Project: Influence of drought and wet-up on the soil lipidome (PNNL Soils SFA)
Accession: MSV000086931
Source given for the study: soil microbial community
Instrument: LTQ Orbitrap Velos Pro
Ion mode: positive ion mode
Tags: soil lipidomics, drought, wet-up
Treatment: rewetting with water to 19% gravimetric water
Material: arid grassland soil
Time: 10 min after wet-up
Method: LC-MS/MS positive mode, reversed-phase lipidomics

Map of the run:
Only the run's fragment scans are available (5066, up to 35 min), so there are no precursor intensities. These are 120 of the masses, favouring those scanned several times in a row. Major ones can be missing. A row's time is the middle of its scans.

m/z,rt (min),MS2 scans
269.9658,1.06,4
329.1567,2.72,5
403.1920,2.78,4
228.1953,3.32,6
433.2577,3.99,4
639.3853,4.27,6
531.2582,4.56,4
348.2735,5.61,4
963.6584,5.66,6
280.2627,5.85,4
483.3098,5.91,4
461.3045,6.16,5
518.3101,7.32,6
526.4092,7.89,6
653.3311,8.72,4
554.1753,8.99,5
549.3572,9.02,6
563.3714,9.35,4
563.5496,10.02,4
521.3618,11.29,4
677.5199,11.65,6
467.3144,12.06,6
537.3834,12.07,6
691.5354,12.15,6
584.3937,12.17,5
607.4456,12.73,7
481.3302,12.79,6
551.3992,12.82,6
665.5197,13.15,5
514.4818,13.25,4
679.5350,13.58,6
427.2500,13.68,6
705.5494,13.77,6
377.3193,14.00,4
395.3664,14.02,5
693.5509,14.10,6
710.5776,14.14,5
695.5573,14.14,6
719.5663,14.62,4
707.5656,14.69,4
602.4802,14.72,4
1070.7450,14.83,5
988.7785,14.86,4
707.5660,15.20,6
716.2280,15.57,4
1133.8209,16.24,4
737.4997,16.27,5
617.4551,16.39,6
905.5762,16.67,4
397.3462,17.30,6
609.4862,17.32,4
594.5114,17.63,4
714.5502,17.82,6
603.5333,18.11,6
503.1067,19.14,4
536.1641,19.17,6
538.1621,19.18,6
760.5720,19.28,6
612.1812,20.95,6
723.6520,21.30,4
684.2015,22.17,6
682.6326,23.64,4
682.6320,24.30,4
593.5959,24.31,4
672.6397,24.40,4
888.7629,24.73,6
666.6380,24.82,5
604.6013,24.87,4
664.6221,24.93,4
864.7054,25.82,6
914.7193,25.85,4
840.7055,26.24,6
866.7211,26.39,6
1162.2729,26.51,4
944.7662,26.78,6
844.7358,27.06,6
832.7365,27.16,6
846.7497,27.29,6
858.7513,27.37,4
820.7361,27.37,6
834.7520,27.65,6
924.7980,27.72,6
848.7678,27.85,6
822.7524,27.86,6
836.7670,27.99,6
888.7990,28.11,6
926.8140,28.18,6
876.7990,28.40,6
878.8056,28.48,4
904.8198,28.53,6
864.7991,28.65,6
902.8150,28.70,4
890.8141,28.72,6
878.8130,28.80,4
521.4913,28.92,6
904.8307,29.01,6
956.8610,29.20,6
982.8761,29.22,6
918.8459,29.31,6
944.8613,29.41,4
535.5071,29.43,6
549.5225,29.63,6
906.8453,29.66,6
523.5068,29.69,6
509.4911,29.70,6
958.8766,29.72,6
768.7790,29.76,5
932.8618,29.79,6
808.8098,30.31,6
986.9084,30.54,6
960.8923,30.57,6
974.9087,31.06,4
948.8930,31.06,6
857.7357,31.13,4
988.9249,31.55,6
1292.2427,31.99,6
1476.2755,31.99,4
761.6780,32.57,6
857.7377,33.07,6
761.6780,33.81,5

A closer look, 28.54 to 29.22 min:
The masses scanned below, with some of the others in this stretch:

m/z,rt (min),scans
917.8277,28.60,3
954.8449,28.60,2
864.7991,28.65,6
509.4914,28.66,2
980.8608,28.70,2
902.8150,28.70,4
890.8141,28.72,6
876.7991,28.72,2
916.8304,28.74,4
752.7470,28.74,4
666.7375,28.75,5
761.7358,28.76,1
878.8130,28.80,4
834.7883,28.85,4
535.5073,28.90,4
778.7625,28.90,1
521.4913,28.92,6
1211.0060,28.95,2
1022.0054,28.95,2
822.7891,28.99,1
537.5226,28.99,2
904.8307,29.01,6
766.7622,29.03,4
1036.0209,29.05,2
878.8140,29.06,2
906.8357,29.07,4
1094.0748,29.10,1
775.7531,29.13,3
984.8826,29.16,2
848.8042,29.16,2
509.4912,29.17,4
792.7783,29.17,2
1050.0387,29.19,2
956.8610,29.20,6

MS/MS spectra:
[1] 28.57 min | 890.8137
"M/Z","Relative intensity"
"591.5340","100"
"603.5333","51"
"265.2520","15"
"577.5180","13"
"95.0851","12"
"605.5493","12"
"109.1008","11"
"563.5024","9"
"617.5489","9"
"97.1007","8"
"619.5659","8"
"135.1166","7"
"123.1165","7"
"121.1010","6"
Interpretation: triacylglycerol; TG 53:2; C56H104O6; [M+NH4]+.
Assigned peaks:
  95.0851 C7H11+
  97.1007 C7H13+
  109.1008 C8H13+
  121.1010 C9H13+
  123.1165 C9H15+
  135.1166 C10H15+
  265.2520 C18H33O+
  563.5024 C36H67O4+
  577.5180 C37H69O4+
  591.5340 C38H71O4+
  603.5333 C39H71O4+
  605.5493 C39H73O4+
  617.5489 C40H73O4+
  619.5659 C40H75O4+

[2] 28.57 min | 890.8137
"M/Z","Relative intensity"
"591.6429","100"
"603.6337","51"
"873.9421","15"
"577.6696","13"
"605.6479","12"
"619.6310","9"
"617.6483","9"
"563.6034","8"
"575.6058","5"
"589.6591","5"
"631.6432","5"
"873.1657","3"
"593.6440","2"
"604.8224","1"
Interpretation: Best ion formula, uncertain: C56H108NO6+.
Assigned peaks:
  591.6429 C41H83O+

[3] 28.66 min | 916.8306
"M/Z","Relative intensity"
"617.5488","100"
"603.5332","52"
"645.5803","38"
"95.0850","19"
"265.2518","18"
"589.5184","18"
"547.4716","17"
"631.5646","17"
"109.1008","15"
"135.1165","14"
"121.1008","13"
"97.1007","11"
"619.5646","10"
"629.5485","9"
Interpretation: Lipid: TG 55:3 (C58H106O6, [M+NH4]+).
Assigned peaks:
  95.0850 C7H11+
  97.1007 C7H13+
  109.1008 C8H13+
  121.1008 C9H13+
  135.1165 C10H15+
  265.2518 C18H33O+
  547.4716 C35H63O4+
  589.5184 C38H69O4+
  603.5332 C39H71O4+
  617.5488 C40H73O4+
  619.5646 C40H75O4+
  629.5485 C41H73O4+
  631.5646 C41H75O4+
  645.5803 C42H77O4+

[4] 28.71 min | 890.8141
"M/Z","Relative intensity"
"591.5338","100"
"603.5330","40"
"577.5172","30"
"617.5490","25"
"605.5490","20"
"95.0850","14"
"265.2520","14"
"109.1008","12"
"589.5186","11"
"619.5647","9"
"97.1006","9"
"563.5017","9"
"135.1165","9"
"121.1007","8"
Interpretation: triacylglycerol; TG 53:2; C56H104O6; [M+NH4]+.
Assigned peaks:
  95.0850 C7H11+
  97.1006 C7H13+
  109.1008 C8H13+
  121.1007 C9H13+
  135.1165 C10H15+
  265.2520 C18H33O+
  563.5017 C36H67O4+
  577.5172 C37H69O4+
  589.5186 C38H69O4+
  591.5338 C38H71O4+
  603.5330 C39H71O4+
  605.5490 C39H73O4+
  617.5490 C40H73O4+
  619.5647 C40H75O4+

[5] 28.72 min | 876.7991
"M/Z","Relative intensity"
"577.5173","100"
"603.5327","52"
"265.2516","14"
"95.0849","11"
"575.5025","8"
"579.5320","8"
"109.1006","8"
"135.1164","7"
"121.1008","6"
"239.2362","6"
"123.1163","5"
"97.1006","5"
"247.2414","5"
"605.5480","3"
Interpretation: Lipid: TG 52:2 (C55H102O6, [M+NH4]+).
Assigned peaks:
  95.0849 C7H11+
  97.1006 C7H13+
  109.1006 C8H13+
  121.1008 C9H13+
  123.1163 C9H15+
  135.1164 C10H15+
  239.2362 C16H31O+
  247.2414 C18H31+
  265.2516 C18H33O+
  575.5025 C37H67O4+
  577.5173 C37H69O4+
  579.5320 C37H71O4+
  603.5327 C39H71O4+

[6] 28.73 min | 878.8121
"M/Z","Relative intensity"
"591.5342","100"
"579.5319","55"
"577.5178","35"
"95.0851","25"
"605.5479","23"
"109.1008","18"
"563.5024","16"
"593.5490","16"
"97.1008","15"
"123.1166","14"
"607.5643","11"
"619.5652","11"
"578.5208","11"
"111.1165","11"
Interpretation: Lipid: TG 52:1 (C55H104O6, [M+NH4]+).
Assigned peaks:
  95.0851 C7H11+
  97.1008 C7H13+
  109.1008 C8H13+
  111.1165 C8H15+
  123.1166 C9H15+
  563.5024 C36H67O4+
  577.5178 C37H69O4+
  579.5319 C37H71O4+
  591.5342 C38H71O4+
  593.5490 C38H73O4+
  605.5479 C39H73O4+
  607.5643 C39H75O4+
  619.5652 C40H75O4+

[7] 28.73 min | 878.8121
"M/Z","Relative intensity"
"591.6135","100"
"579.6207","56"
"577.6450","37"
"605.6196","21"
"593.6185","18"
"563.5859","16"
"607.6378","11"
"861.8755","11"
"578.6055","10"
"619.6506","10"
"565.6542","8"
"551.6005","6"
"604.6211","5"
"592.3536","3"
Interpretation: Best ion formula, uncertain: C55H108NO6+. A better scan would help confirm this.

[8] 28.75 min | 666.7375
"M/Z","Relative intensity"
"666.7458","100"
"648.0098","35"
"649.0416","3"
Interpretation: Reads as inorganic or metal-containing ion. A better scan would help confirm this.

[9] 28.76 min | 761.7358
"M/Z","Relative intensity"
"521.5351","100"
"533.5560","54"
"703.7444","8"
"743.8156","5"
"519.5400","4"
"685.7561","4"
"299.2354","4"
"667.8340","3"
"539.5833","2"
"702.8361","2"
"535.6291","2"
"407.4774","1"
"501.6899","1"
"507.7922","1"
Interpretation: Best ion formula, uncertain: C50H97O4+. A better scan would help confirm this. Some main peaks are unassigned, so the spectrum may be mixed.

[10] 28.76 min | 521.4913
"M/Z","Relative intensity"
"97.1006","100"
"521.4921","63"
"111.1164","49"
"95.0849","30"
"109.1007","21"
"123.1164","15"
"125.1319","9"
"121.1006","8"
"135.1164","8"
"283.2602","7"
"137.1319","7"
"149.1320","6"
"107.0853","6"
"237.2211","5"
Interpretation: Ranked ion formulas (unconfirmed): C34H65O3+, score 0.87. If C34H65O3+: fragment formulas: 237.2211 C16H29O+, 149.1320 C11H17+, 137.1319 C10H17+, 135.1164 C10H15+, 125.1319 C9H17+, 123.1164 C9H15+, 121.1006 C9H13+, 111.1164 C8H15+, 109.1007 C8H13+, 107.0853 C8H11+, 97.1006 C7H13+, 95.0849 C7H11+. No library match.

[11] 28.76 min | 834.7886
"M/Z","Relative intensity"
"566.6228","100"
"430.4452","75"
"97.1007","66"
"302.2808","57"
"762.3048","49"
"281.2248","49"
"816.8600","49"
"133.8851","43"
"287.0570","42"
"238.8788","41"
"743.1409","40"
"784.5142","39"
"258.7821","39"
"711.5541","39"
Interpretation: Best ion formula, uncertain: C53H104NO5+.

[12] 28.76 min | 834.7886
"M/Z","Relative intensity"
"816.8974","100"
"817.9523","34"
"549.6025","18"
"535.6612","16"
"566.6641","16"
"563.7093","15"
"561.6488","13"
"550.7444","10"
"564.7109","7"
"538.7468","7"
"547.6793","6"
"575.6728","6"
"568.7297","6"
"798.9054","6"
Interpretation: Best ion formula, uncertain: C53H104NO5+. A better scan would help confirm this.

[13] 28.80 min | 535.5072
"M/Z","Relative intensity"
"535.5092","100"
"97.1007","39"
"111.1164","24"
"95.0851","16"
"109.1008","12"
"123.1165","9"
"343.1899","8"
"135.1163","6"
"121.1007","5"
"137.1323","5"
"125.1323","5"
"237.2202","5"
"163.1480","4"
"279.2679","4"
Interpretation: Best ion formula, uncertain: C35H67O3+.
Assigned peaks:
  95.0851 C7H11+
  97.1007 C7H13+
  109.1008 C8H13+
  111.1164 C8H15+
  121.1007 C9H13+
  123.1165 C9H15+
  125.1323 C9H17+
  135.1163 C10H15+
  137.1323 C10H17+
  163.1480 C12H19+
  237.2202 C16H29O+
  279.2679 C19H35O+
  535.5092 C35H67O3+ (precursor)

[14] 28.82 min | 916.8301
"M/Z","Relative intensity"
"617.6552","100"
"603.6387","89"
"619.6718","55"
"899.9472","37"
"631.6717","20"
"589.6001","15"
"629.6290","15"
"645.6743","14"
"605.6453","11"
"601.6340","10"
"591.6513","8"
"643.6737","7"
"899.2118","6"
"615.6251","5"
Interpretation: Composition C58H110NO6+; not identified further.

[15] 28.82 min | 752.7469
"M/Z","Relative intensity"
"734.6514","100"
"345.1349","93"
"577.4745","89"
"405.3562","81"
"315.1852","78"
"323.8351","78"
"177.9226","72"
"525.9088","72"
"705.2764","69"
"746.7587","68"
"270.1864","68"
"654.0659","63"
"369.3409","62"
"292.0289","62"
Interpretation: Best ion formula, uncertain: C48H98NO4+. A better scan would help confirm this.

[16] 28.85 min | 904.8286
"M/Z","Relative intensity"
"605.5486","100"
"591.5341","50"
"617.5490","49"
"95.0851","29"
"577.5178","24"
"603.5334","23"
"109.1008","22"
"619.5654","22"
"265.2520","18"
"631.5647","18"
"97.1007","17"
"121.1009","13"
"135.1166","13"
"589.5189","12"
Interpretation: triacylglycerol; TG 54:2; C57H106O6; [M+NH4]+.
Assigned peaks:
  95.0851 C7H11+
  97.1007 C7H13+
  109.1008 C8H13+
  121.1009 C9H13+
  135.1166 C10H15+
  265.2520 C18H33O+
  577.5178 C37H69O4+
  589.5189 C38H69O4+
  591.5341 C38H71O4+
  603.5334 C39H71O4+
  605.5486 C39H73O4+
  617.5490 C40H73O4+
  619.5654 C40H75O4+
  631.5647 C41H75O4+

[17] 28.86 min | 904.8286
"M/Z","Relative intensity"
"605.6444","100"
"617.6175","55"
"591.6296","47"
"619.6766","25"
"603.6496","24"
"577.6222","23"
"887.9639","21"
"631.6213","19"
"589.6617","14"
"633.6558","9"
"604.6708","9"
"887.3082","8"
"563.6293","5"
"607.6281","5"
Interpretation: Best ion formula, uncertain: C57H110NO6+.

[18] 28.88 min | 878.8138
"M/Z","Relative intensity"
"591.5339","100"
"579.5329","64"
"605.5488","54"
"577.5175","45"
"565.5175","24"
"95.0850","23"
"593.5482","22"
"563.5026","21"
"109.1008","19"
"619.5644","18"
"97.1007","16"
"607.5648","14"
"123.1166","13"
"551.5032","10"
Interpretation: Level 3: TG 52:1 | C55H104O6 | [M+NH4]+. Sum composition; the individual chains are not resolved.
Assigned peaks:
  95.0850 C7H11+
  97.1007 C7H13+
  109.1008 C8H13+
  123.1166 C9H15+
  551.5032 C35H67O4+
  563.5026 C36H67O4+
  565.5175 C36H69O4+
  577.5175 C37H69O4+
  579.5329 C37H71O4+
  591.5339 C38H71O4+
  593.5482 C38H73O4+
  605.5488 C39H73O4+
  607.5648 C39H75O4+
  619.5644 C40H75O4+

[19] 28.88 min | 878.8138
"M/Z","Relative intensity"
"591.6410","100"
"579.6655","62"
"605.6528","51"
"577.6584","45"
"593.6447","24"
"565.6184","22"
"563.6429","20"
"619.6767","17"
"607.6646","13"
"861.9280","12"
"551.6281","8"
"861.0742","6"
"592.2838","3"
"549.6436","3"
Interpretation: Best ion formula, uncertain: C55H108NO6+.

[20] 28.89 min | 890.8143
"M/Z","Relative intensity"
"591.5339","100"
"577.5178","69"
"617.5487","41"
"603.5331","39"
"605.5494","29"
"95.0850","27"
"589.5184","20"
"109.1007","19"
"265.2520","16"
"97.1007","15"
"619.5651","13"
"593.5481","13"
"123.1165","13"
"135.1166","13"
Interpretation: [M+NH4]+ of TG 53:2, C56H104O6 (rule-based lipid annotation). Sum composition; the individual chains are not resolved.
Assigned peaks:
  95.0850 C7H11+
  97.1007 C7H13+
  109.1007 C8H13+
  123.1165 C9H15+
  135.1166 C10H15+
  265.2520 C18H33O+
  577.5178 C37H69O4+
  589.5184 C38H69O4+
  591.5339 C38H71O4+
  593.5481 C38H73O4+
  603.5331 C39H71O4+
  605.5494 C39H73O4+
  617.5487 C40H73O4+
  619.5651 C40H75O4+

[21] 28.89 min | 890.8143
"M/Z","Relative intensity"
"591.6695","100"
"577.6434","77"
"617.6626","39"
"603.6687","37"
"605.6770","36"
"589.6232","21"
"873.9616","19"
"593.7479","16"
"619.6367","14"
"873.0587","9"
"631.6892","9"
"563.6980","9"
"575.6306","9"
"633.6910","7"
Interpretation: Best ion formula, uncertain: C56H108NO6+.

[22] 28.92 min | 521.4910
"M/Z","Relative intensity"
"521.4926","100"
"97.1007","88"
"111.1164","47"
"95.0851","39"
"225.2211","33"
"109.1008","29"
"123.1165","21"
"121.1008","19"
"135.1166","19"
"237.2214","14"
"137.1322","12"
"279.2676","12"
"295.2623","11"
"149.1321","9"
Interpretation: Ranked ion formulas (unconfirmed): C34H65O3+, score 0.88. If C34H65O3+: fragment formulas: 295.2623 C19H35O2+, 279.2676 C19H35O+, 237.2214 C16H29O+, 225.2211 C15H29O+, 149.1321 C11H17+, 137.1322 C10H17+, 135.1166 C10H15+, 123.1165 C9H15+, 121.1008 C9H13+, 111.1164 C8H15+, 109.1008 C8H13+, 97.1007 C7H13+, 95.0851 C7H11+. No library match.

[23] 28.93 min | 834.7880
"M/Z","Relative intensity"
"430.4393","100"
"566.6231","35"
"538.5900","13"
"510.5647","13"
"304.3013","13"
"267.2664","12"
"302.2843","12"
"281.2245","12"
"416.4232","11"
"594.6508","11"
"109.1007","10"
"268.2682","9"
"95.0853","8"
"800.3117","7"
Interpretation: Composition C53H104NO5+; not identified further.
Assigned peaks:
  95.0853 C7H11+
  109.1007 C8H13+
  267.2664 C18H35O+
  281.2245 C21H29+
  302.2843 C21H36N+
  416.4232 C29H54N+
  430.4393 C30H56N+
  538.5900 C36H76NO+
  566.6231 C38H80NO+
  594.6508 C40H84NO+

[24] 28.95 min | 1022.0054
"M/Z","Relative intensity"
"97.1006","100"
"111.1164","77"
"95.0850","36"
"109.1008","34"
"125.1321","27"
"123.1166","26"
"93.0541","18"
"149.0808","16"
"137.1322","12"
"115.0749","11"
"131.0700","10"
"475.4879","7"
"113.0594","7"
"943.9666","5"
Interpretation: [M+H]+ of C66H132O6; best candidate, uncertain: CC1CCCCCCCCCCCCOCC(CO)OCCCCCCCCCCCCC(C)CCC(C)CCCCCCCCCCCCOCC(CO)OCCCCCCCCCCCCC(C)CC1.
Assigned peaks:
  93.0541 C3H9O3+
  95.0850 C7H11+
  97.1006 C7H13+
  109.1008 C8H13+
  111.1164 C8H15+
  113.0594 C6H9O2+
  115.0749 C6H11O2+
  123.1166 C9H15+
  125.1321 C9H17+
  131.0700 C6H11O3+
  137.1322 C10H17+
  149.0808 C6H13O4+
  475.4879 C33H63O+
Ranked candidates for C66H132O6 [M+H]+:
  0.51 CC1CCCCCCCCCCCCOCC(CO)OCCCCCCCCCCCCC(C)CCC(C)CCCCCCCCCCCCOCC(CO)OCCCCCCCCCCCCC(C)CC1
  0.49 none of these

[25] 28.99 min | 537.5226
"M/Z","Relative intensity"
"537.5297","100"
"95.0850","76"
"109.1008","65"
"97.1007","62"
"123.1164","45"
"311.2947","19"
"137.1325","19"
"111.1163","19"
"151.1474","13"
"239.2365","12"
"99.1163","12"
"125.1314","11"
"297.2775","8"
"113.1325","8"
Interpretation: Ranked ion formulas (unconfirmed): C35H69O3+, score 0.86. The first would be C35H68O3 as [M+H]+. If C35H69O3+: assigned ions: 311.2947 C20H39O2+, 297.2775 C19H37O2+, 239.2365 C16H31O+, 151.1474 C11H19+, 137.1325 C10H17+, 125.1314 C9H17+, 123.1164 C9H15+, 113.1325 C8H17+, 111.1163 C8H15+, 109.1008 C8H13+, 99.1163 C7H15+, 97.1007 C7H13+, 95.0850 C7H11+. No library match.

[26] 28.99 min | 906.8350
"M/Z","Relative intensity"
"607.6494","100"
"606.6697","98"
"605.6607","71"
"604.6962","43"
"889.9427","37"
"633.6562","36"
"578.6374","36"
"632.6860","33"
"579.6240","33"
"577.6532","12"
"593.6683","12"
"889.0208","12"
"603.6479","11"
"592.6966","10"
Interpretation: Best ion formula, uncertain: C57H110NO6+. What was isolated is the M+2 isotope of that ion.

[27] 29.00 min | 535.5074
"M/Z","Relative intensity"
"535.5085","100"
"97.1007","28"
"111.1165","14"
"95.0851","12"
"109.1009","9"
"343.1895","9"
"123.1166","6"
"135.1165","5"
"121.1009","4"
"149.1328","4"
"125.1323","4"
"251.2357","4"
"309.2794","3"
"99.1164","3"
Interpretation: Ranked ion formulas (unconfirmed): C35H67O3+, score 0.78. If C35H67O3+: assigned product ions: 309.2794 C20H37O2+, 251.2357 C17H31O+, 149.1328 C11H17+, 135.1165 C10H15+, 125.1323 C9H17+, 123.1166 C9H15+, 121.1009 C9H13+, 111.1165 C8H15+, 109.1009 C8H13+, 99.1164 C7H15+, 97.1007 C7H13+, 95.0851 C7H11+. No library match.

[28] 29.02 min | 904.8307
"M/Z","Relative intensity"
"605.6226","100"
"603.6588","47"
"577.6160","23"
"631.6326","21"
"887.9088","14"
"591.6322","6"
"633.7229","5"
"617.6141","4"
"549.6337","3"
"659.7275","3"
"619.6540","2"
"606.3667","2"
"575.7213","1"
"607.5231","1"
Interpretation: Best ion formula, uncertain: C57H110NO6+.
Assigned peaks:
  605.6226 C41H81O2+
  633.7229 C45H93+

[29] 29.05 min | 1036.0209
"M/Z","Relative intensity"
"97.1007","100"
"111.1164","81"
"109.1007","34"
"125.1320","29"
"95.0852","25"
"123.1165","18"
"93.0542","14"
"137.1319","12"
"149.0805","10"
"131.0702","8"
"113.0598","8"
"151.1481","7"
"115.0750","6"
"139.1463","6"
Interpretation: By mass alone: 151.1481 C11H19+, 149.0805 C6H13O4+, 137.1319 C10H17+, 131.0702 C6H11O3+, 125.1320 C9H17+, 123.1165 C9H15+, 115.0750 C6H11O2+, 113.0598 C6H9O2+, 111.1164 C8H15+, 109.1007 C8H13+, 97.1007 C7H13+, 95.0852 C7H11+, 93.0542 C3H9O3+. No confident formula. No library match.

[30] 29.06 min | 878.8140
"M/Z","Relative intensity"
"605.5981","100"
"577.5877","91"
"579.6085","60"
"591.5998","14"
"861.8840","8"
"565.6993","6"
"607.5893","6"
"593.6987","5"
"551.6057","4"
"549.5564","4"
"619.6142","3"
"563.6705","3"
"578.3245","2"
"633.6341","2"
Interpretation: Best ion formula, uncertain: C55H108NO6+. A better scan would help confirm this.

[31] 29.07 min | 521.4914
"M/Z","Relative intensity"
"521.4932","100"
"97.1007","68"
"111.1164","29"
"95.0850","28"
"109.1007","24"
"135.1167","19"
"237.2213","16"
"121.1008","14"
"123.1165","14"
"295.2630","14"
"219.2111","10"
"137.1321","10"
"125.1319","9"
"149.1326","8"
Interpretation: Ranked ion formulas (unconfirmed): C34H65O3+, score 0.88. If C34H65O3+: peaks explained: 295.2630 C19H35O2+, 237.2213 C16H29O+, 219.2111 C16H27+, 149.1326 C11H17+, 137.1321 C10H17+, 135.1167 C10H15+, 125.1319 C9H17+, 123.1165 C9H15+, 121.1008 C9H13+, 111.1164 C8H15+, 109.1007 C8H13+, 97.1007 C7H13+, 95.0850 C7H11+. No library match.

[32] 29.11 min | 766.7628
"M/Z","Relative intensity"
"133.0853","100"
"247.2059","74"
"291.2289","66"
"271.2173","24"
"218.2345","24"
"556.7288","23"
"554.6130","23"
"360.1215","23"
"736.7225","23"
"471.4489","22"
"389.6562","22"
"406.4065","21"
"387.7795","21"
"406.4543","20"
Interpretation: Best ion formula, uncertain: C49H100NO4+.

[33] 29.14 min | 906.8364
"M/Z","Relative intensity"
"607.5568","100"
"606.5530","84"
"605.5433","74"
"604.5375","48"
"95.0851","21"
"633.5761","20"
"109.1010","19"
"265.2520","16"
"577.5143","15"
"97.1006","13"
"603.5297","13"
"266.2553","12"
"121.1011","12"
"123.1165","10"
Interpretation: Composition C57H110NO6+; not identified further. What was isolated is the M+2 isotope of that ion.

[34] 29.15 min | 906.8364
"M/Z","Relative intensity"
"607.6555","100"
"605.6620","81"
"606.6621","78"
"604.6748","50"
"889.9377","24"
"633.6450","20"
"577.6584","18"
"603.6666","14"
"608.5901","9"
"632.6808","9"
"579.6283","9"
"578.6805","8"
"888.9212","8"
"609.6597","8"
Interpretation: Best ion formula, uncertain: C57H110NO6+. What was isolated is the M+2 isotope of that ion.

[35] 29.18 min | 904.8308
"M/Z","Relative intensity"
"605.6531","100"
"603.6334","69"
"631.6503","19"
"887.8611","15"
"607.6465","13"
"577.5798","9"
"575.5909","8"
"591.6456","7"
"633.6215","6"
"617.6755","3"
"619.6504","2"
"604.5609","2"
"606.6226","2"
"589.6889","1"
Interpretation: Best ion formula, uncertain: C57H110NO6+.

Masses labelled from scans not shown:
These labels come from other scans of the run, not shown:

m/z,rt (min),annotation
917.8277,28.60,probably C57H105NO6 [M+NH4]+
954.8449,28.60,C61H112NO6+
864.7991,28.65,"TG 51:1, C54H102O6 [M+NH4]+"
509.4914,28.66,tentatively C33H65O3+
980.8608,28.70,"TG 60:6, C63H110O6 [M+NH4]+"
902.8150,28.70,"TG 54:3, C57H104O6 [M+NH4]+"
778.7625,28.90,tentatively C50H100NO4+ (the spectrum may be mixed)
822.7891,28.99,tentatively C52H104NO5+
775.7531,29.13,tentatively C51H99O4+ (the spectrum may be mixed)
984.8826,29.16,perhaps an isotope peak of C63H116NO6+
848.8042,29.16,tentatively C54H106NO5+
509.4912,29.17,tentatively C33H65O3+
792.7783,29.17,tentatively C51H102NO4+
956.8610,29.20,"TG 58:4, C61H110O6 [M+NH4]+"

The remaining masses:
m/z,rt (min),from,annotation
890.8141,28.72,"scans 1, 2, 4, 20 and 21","TG 53:2, C56H104O6 [M+NH4]+"
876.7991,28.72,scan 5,"TG 52:2, C55H102O6 [M+NH4]+"
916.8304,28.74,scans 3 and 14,"TG 55:3, C58H106O6 [M+NH4]+"
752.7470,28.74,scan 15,tentatively C48H98NO4+
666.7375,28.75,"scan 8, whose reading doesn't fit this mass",not assigned
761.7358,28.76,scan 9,tentatively C50H97O4+ (the spectrum may be mixed)
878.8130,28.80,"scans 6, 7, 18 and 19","TG 52:1, C55H104O6 [M+NH4]+"
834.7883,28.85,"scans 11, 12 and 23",tentatively C53H104NO5+
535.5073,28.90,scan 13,tentatively C35H67O3+
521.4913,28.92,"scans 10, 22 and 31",not assigned
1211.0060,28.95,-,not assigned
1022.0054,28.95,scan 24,"tentatively CC1CCCCCCCCCCCCOCC(CO)OCCCCCCCCCCCCC(C)CCC(C)CCCCCCCCCCCCOCC(CO)OCCCCCCCCCCCCC(C)CC1, C66H132O6 [M+H]+"
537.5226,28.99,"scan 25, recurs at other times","not assigned (perhaps background, or a peak's tail)"
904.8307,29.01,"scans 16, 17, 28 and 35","TG 54:2, C57H106O6 [M+NH4]+"
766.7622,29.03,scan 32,tentatively C49H100NO4+
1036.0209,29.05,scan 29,not assigned
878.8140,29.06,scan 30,tentatively C55H108NO6+
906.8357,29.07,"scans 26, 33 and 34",perhaps an isotope peak of C57H110NO6+
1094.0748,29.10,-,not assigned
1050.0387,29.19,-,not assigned